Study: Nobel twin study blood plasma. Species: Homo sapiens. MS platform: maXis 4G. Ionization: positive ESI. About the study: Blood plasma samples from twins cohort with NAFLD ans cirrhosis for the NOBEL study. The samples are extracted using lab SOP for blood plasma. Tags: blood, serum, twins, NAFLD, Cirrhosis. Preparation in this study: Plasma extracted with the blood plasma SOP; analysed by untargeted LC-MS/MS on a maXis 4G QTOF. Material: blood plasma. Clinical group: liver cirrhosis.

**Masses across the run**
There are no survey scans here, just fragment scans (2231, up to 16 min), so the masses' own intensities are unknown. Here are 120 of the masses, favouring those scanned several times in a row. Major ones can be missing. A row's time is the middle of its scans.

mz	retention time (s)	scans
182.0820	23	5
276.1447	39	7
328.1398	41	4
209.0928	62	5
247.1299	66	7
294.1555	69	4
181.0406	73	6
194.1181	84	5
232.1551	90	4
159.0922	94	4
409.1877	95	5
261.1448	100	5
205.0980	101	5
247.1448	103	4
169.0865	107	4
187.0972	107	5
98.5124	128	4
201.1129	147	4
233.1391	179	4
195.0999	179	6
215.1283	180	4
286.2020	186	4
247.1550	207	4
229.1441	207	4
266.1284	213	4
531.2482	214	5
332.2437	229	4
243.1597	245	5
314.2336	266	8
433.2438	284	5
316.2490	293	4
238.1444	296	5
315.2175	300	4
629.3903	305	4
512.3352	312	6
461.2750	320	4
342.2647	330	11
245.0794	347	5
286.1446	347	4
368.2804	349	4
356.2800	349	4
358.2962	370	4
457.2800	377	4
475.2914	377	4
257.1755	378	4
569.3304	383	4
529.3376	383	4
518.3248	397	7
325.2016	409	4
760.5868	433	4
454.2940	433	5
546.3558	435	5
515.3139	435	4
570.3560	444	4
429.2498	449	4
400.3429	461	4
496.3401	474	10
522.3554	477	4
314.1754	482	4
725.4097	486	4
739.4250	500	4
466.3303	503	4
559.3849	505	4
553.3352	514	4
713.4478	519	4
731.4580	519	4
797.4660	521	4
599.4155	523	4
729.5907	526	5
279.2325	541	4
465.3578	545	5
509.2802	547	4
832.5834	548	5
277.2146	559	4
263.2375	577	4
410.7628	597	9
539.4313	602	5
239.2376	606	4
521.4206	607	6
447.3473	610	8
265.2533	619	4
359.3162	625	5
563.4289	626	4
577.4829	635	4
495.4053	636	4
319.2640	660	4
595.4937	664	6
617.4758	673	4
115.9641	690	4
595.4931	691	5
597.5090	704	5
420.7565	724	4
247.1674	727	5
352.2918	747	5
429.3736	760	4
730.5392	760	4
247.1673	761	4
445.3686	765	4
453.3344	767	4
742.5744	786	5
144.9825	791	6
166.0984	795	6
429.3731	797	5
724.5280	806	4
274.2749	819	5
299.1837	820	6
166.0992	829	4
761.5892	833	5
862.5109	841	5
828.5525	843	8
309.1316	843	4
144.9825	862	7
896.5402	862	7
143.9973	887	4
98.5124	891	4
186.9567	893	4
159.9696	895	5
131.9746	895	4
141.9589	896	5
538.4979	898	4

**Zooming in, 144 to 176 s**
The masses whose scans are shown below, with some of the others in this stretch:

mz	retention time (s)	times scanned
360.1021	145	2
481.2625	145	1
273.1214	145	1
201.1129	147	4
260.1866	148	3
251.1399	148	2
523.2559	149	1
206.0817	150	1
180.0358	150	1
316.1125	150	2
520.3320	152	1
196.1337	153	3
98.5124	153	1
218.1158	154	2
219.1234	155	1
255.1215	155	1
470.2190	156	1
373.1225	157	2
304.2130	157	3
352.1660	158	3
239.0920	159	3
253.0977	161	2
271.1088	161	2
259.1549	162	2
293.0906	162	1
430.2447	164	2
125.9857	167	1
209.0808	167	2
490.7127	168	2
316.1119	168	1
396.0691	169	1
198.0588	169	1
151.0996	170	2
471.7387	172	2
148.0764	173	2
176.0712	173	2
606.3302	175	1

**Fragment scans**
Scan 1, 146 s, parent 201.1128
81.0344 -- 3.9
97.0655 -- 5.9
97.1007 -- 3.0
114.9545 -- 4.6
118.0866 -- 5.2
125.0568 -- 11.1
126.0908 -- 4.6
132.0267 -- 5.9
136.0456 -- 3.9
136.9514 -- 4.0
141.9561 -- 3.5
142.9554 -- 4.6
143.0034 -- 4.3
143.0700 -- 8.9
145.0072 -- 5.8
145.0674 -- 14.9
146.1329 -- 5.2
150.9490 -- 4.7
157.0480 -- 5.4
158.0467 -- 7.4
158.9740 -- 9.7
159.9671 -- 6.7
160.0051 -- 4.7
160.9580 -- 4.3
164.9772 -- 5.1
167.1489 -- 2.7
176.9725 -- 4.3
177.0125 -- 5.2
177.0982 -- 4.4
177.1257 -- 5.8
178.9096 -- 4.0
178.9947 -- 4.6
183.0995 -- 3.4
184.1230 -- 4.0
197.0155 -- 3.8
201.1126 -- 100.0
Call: Tentative composition C10H17O4+. Possibly formed in the source.

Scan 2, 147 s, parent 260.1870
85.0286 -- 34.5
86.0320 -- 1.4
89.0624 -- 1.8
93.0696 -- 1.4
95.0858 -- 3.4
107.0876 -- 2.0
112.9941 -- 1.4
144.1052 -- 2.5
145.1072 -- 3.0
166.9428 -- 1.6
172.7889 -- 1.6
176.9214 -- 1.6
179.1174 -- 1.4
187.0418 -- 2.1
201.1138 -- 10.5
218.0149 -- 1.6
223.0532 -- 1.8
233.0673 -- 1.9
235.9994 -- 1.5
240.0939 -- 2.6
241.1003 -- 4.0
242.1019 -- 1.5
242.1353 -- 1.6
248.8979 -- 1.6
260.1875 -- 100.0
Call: Ion formula C13H26NO4+; adduct and structure open.
Assigned peaks:
85.0286 C4H5O2+ (loss of C9H21NO2)
93.0696 C7H9+
95.0858 C7H11+ (loss of C6H15NO4)
201.1138 C10H17O4+ (loss of C3H9N)
260.1875 precursor

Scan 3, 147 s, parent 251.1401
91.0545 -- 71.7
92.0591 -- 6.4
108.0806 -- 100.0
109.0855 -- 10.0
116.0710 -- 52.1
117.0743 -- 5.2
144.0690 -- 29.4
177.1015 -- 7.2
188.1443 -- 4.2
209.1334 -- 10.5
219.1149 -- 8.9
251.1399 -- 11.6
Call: Putatively Lacosamide (C13H18N2O3, [M+H]+): COCC(NC(C)=O)C(=O)NCc1ccccc1.
Assigned peaks:
91.0545 C7H7+ benzyl/tropylium
108.0806 C7H10N+ (loss of C6H9NO3)
116.0710 C5H10NO2+ (loss of C8H9NO)
144.0690 C9H8N2+•
251.1399 precursor

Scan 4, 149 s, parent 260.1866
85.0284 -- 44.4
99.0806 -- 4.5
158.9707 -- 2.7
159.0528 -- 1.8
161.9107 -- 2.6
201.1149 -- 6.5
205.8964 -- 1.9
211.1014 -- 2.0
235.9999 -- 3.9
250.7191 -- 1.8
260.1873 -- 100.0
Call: Ion formula C13H26NO4+; adduct and structure open.
Assigned peaks:
85.0284 C4H5O2+ (loss of C9H21NO2)
99.0806 C6H11O+ (loss of C7H15NO3)
260.1873 precursor

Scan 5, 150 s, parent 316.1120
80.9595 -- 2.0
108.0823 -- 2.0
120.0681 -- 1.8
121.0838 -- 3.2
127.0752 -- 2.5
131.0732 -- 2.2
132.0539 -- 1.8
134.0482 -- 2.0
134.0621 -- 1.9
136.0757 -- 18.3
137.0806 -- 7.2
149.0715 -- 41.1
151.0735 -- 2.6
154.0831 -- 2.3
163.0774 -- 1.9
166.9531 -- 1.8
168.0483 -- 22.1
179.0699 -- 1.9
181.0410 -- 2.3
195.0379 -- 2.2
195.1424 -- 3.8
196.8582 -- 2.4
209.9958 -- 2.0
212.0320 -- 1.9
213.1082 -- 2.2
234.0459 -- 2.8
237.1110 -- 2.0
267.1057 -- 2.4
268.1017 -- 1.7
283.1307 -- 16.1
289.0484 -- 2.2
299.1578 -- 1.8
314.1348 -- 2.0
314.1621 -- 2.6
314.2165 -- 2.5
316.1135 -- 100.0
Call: Likely formula C16H17N3O2S ([M+H]+, ion C16H18N3O2S+). Likely class: Benzimidazoles.
Assigned peaks:
127.0752 C7H11O2+ (loss of C9H7N3S)
136.0757 C8H10NO+ (loss of C8H8N2OS)
149.0715 C8H9N2O+ (loss of C8H9NOS)
168.0483 C8H10NOS+ (loss of C8H8N2O)
283.1307 C16H17N3O2+•
316.1135 precursor

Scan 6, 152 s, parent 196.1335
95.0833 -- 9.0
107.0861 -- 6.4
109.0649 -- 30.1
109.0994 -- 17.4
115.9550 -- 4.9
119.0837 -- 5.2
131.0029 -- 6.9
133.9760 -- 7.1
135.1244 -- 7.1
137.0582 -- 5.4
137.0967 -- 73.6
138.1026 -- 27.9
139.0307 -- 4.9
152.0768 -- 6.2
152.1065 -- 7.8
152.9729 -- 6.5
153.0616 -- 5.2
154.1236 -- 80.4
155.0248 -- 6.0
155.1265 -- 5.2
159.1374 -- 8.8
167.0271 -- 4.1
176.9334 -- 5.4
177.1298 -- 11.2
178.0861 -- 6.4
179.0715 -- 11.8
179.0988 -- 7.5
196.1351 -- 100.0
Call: Ion formula C11H18NO2+; adduct and structure open.
Assigned peaks:
107.0861 C8H11+ (loss of C3H7NO2)
109.0649 C7H9O+ (loss of C4H9NO)
137.0967 C9H13O+ (loss of C2H5NO)
152.1065 C9H14NO+ (loss of C2H4O)
154.1236 C9H16NO+ (loss of C2H2O)
196.1351 precursor

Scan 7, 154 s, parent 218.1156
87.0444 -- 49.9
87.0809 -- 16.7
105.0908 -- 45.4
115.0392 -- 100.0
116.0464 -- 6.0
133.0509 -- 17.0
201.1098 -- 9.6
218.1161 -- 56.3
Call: Ion formula C11H17NNaO2+; adduct and structure open. Another ion of the same compound would help confirm this.
Assigned peaks:
87.0444 C4H7O2+ (loss of C7H10NNa)
87.0809 C5H11O+ (loss of C6H6NNaO)
105.0908 C5H13O2+ (loss of C6H4NNa)
115.0392 C6H6NNa+•
218.1161 precursor

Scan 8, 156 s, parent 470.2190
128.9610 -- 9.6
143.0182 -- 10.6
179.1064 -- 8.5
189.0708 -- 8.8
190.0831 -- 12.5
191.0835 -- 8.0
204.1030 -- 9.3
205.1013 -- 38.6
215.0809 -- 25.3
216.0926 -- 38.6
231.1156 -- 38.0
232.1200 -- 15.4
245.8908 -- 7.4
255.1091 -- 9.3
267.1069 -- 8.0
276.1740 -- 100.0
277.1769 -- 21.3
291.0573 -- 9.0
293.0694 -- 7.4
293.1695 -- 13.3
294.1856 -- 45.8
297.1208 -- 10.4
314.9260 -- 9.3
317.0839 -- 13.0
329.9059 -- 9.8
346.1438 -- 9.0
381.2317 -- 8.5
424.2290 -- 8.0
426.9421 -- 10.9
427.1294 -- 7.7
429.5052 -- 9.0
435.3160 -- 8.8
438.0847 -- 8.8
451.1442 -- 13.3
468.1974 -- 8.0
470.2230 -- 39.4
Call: Ion formula C26H32NO7+; adduct and structure open.
Assigned peaks:
179.1064 C11H15O2+
189.0708 C15H9+
204.1030 C12H14NO2+
205.1013 C16H13+
276.1740 C20H22N+ (loss of C6H10O7)
294.1856 C20H24NO+ (loss of C6H8O6)
297.1208 C14H19NO6+•
470.2230 precursor

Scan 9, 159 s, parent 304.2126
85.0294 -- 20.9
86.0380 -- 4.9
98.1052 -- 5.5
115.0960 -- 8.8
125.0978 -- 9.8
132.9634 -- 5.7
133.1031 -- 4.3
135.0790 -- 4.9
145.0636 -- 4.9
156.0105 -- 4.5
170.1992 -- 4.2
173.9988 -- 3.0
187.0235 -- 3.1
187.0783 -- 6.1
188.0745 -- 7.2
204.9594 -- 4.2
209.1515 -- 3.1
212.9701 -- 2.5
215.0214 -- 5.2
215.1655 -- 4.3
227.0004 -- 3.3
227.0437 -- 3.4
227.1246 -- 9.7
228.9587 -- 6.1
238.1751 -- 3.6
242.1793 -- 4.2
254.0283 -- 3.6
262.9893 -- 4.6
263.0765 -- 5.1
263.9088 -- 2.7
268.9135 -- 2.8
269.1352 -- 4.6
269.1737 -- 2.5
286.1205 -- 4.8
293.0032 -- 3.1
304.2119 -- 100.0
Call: Tentative composition C15H30NO5+. A better scan would help confirm this.

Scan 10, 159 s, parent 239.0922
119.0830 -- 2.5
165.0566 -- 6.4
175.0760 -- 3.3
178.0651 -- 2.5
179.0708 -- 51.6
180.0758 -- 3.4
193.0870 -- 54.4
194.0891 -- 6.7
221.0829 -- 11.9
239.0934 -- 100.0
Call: Likely formula C12H14O5 ([M+H]+, ion C12H15O5+). A better scan would help confirm this.
Possible structures for C12H14O5 [M+H]+ (probability):
3-carboxy-4-methyl-5-propylene-2-furanpropanoic acid, CC=Cc1oc(CCC(=O)O)c(C(=O)O)c1C: 0.32
3,4-dimethyl-5-carboxyethyl-2-furanacrylic acid, Cc1c(C=CC(=O)O)oc(CCC(=O)O)c1C: 0.13
CC1=CC(=O)C(CC(=O)O)(CC(=O)O)C(C)=C1: 0.03
CC1=CC=C(C)C(CC(=O)O)(CC(=O)O)C1=O: 0.03
other: 0.49
Assigned peaks:
175.0760 C11H11O2+ (loss of CH2O2 + H2O)
179.0708 C10H11O3+ (loss of C2H4O2)
193.0870 C11H13O3+ (loss of CH2O2)
239.0934 precursor

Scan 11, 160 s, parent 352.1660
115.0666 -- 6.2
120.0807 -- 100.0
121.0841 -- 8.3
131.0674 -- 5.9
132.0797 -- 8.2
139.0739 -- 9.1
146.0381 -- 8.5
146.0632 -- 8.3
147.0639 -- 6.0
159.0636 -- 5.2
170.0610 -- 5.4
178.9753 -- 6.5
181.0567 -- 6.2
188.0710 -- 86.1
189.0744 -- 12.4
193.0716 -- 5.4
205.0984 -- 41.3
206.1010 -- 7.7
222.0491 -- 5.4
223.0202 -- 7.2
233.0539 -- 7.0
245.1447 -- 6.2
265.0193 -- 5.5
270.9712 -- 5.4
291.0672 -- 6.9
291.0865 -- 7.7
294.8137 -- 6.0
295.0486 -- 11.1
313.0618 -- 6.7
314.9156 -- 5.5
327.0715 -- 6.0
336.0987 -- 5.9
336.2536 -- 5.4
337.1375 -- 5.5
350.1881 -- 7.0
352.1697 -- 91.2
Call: Fragments with one fitting formula: 120.0807 C8H10N+. Often a marker: 120.0807 (phenylalanine immonium); isomers are possible. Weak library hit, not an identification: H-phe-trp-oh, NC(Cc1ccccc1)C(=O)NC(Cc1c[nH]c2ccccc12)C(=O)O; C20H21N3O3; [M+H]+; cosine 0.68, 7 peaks.

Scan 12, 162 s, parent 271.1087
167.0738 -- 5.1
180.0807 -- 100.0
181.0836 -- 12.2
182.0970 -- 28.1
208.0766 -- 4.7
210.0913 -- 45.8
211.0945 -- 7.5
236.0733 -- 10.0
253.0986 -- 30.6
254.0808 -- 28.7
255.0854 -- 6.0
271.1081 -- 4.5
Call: [M+H]+ of 10,11-Dihydro-10,11-dihydroxycarbamazepine (C15H14N2O3); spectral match. c12ccccc1C(O)C(O)c1ccccc1N2C(N)=O.
Assigned peaks:
180.0807 C13H10N+ (loss of C2H5NO3)
182.0970 C13H12N+ (loss of C2H3NO3)
208.0766 C14H10NO+ (loss of CH5NO2)
210.0913 C14H12NO+ (loss of CH3NO2)
253.0986 C15H13N2O2+ (loss of H2O)
254.0808 C15H12NO3+ (loss of NH3)
271.1081 precursor

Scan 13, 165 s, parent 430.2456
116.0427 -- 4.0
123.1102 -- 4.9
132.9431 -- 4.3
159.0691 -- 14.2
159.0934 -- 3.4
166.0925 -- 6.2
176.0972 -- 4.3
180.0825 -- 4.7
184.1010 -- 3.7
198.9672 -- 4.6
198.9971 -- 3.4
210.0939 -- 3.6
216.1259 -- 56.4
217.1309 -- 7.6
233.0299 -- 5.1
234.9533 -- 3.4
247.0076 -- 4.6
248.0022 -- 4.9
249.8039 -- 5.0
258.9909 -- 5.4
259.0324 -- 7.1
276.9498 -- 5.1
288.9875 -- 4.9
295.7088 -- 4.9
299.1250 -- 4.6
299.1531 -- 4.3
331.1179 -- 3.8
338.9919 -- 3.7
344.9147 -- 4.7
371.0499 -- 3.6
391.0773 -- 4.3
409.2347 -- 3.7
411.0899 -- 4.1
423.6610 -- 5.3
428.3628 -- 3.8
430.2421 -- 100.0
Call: Tentative composition C21H36NO8+. A better scan would help confirm this.

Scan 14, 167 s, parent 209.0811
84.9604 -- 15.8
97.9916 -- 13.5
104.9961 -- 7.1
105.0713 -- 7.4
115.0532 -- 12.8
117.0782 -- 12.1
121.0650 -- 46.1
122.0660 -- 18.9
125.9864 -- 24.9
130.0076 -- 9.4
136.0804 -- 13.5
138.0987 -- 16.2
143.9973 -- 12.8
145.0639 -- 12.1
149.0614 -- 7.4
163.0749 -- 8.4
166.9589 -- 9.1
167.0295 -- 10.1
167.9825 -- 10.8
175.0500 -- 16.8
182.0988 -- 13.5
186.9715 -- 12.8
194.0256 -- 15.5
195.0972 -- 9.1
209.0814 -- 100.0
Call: Tentative composition C11H13O4+.

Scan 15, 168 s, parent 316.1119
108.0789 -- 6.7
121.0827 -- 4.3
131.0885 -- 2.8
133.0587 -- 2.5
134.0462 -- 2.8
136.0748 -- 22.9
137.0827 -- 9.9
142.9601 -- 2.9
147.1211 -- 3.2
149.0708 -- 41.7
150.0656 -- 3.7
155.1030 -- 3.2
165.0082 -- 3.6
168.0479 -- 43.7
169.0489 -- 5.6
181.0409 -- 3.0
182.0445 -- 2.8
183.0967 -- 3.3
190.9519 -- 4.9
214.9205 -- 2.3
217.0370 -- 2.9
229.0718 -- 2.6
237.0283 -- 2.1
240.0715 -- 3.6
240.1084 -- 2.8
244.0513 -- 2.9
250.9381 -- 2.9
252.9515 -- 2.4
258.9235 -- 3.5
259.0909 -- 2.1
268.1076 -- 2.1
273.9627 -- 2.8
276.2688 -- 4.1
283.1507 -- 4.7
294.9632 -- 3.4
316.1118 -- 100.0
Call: Tentatively Omeprazole 4-desmethylthioether, COc1ccc2nc(SCc3[nH]cc(C)c(=O)c3C)[nH]c2c1 (C16H17N3O2S, [M+H]+). Likely class: Benzimidazoles.
Possible structures for C16H17N3O2S [M+H]+ (probability):
Omeprazole 4-desmethylthioether, COc1ccc2nc(SCc3[nH]cc(C)c(=O)c3C)[nH]c2c1: 0.60
COc1ccc2nc(SCc3ncc(CO)cc3C)[nH]c2c1 (in silico): 0.03
other: 0.37
Assigned peaks:
149.0708 C8H9N2O+ (loss of C8H9NOS)
168.0479 C8H10NOS+ (loss of C8H8N2O)
259.0909 C14H15N2OS+ (loss of C2H3NO)
268.1076 C15H14N3O2+ (loss of CH4S)
316.1118 precursor

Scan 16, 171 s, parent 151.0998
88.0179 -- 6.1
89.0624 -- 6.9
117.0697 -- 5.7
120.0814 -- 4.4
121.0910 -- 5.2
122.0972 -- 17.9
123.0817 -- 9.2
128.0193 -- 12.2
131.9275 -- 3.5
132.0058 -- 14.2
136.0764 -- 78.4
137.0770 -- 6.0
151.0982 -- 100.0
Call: Fragments with one fitting formula: 136.0764 C8H10NO+, 123.0817 C8H11O+, 122.0972 C8H12N+, 120.0814 C8H10N+. Often a marker: 136.0764 (tyrosine immonium); isomers are possible.

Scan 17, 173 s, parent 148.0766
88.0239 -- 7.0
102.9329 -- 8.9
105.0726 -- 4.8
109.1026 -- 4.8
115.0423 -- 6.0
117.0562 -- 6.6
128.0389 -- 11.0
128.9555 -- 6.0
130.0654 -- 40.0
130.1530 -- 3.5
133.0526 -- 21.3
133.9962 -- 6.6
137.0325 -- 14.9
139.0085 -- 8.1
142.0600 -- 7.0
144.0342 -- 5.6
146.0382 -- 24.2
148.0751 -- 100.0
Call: Likely formula C9H9NO ([M+H]+, ion C9H10NO+).

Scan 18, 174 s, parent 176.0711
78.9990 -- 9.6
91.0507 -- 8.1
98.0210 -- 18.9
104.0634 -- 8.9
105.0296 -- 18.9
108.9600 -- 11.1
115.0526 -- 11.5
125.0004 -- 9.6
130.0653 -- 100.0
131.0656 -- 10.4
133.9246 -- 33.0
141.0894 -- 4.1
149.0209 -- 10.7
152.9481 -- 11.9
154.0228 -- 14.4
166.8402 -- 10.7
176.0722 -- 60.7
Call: Likely formula C10H9NO2 ([M+H]+, ion C10H10NO2+).

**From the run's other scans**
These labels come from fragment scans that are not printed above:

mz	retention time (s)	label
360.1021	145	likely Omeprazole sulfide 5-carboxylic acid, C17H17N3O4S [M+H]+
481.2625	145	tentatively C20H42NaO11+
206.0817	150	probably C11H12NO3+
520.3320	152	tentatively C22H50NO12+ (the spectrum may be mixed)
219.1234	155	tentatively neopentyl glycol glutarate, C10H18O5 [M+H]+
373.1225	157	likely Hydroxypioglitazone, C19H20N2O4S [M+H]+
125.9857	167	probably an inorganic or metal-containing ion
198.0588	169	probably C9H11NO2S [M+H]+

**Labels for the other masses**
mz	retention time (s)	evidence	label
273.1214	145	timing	probably [M+Na]+ of the molecule that gives 251.1399 (putatively Lacosamide)
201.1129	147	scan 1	tentatively C10H17O4+
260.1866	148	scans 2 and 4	C13H26NO4+
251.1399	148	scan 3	putatively Lacosamide, C13H18N2O3 [M+H]+
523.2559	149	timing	probably [2M+Na]+ of the molecule that gives 251.1399 (putatively Lacosamide)
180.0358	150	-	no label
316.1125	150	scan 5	probably C16H17N3O2S [M+H]+
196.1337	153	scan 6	C11H18NO2+
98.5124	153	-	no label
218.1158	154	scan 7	probably C11H17NNaO2+
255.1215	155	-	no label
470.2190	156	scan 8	C26H32NO7+
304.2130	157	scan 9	tentatively C15H30NO5+
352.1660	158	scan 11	no label
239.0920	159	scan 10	probably C12H14O5 [M+H]+
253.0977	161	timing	probably [M+H-H2O]+ of the molecule that gives 271.1088 (putatively 10,11-Dihydro-10,11-dihydroxycarbamazepine)
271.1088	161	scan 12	putatively 10,11-Dihydro-10,11-dihydroxycarbamazepine, C15H14N2O3 [M+H]+
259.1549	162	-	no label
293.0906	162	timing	probably [M+Na]+ of the molecule that gives 271.1088 (putatively 10,11-Dihydro-10,11-dihydroxycarbamazepine)
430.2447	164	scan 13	tentatively C21H36NO8+
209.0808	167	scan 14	tentatively C11H13O4+
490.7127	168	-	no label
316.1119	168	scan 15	tentatively Omeprazole 4-desmethylthioether, C16H17N3O2S [M+H]+
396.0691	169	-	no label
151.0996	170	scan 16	no label
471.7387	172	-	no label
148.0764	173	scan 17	probably C9H9NO [M+H]+
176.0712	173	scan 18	probably C10H9NO2 [M+H]+
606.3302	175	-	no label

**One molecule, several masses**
- At 148 s, 3 masses probably come from one molecule, putatively Lacosamide (C13H18N2O3): 251.1399 [M+H]+, 273.1214 [M+Na]+ and 523.2559 [2M+Na]+.
- At 161 s, 3 masses probably come from one molecule, putatively 10,11-Dihydro-10,11-dihydroxycarbamazepine (C15H14N2O3): 271.1088 [M+H]+, 293.0906 [M+Na]+ and 253.0977 [M+H-H2O]+.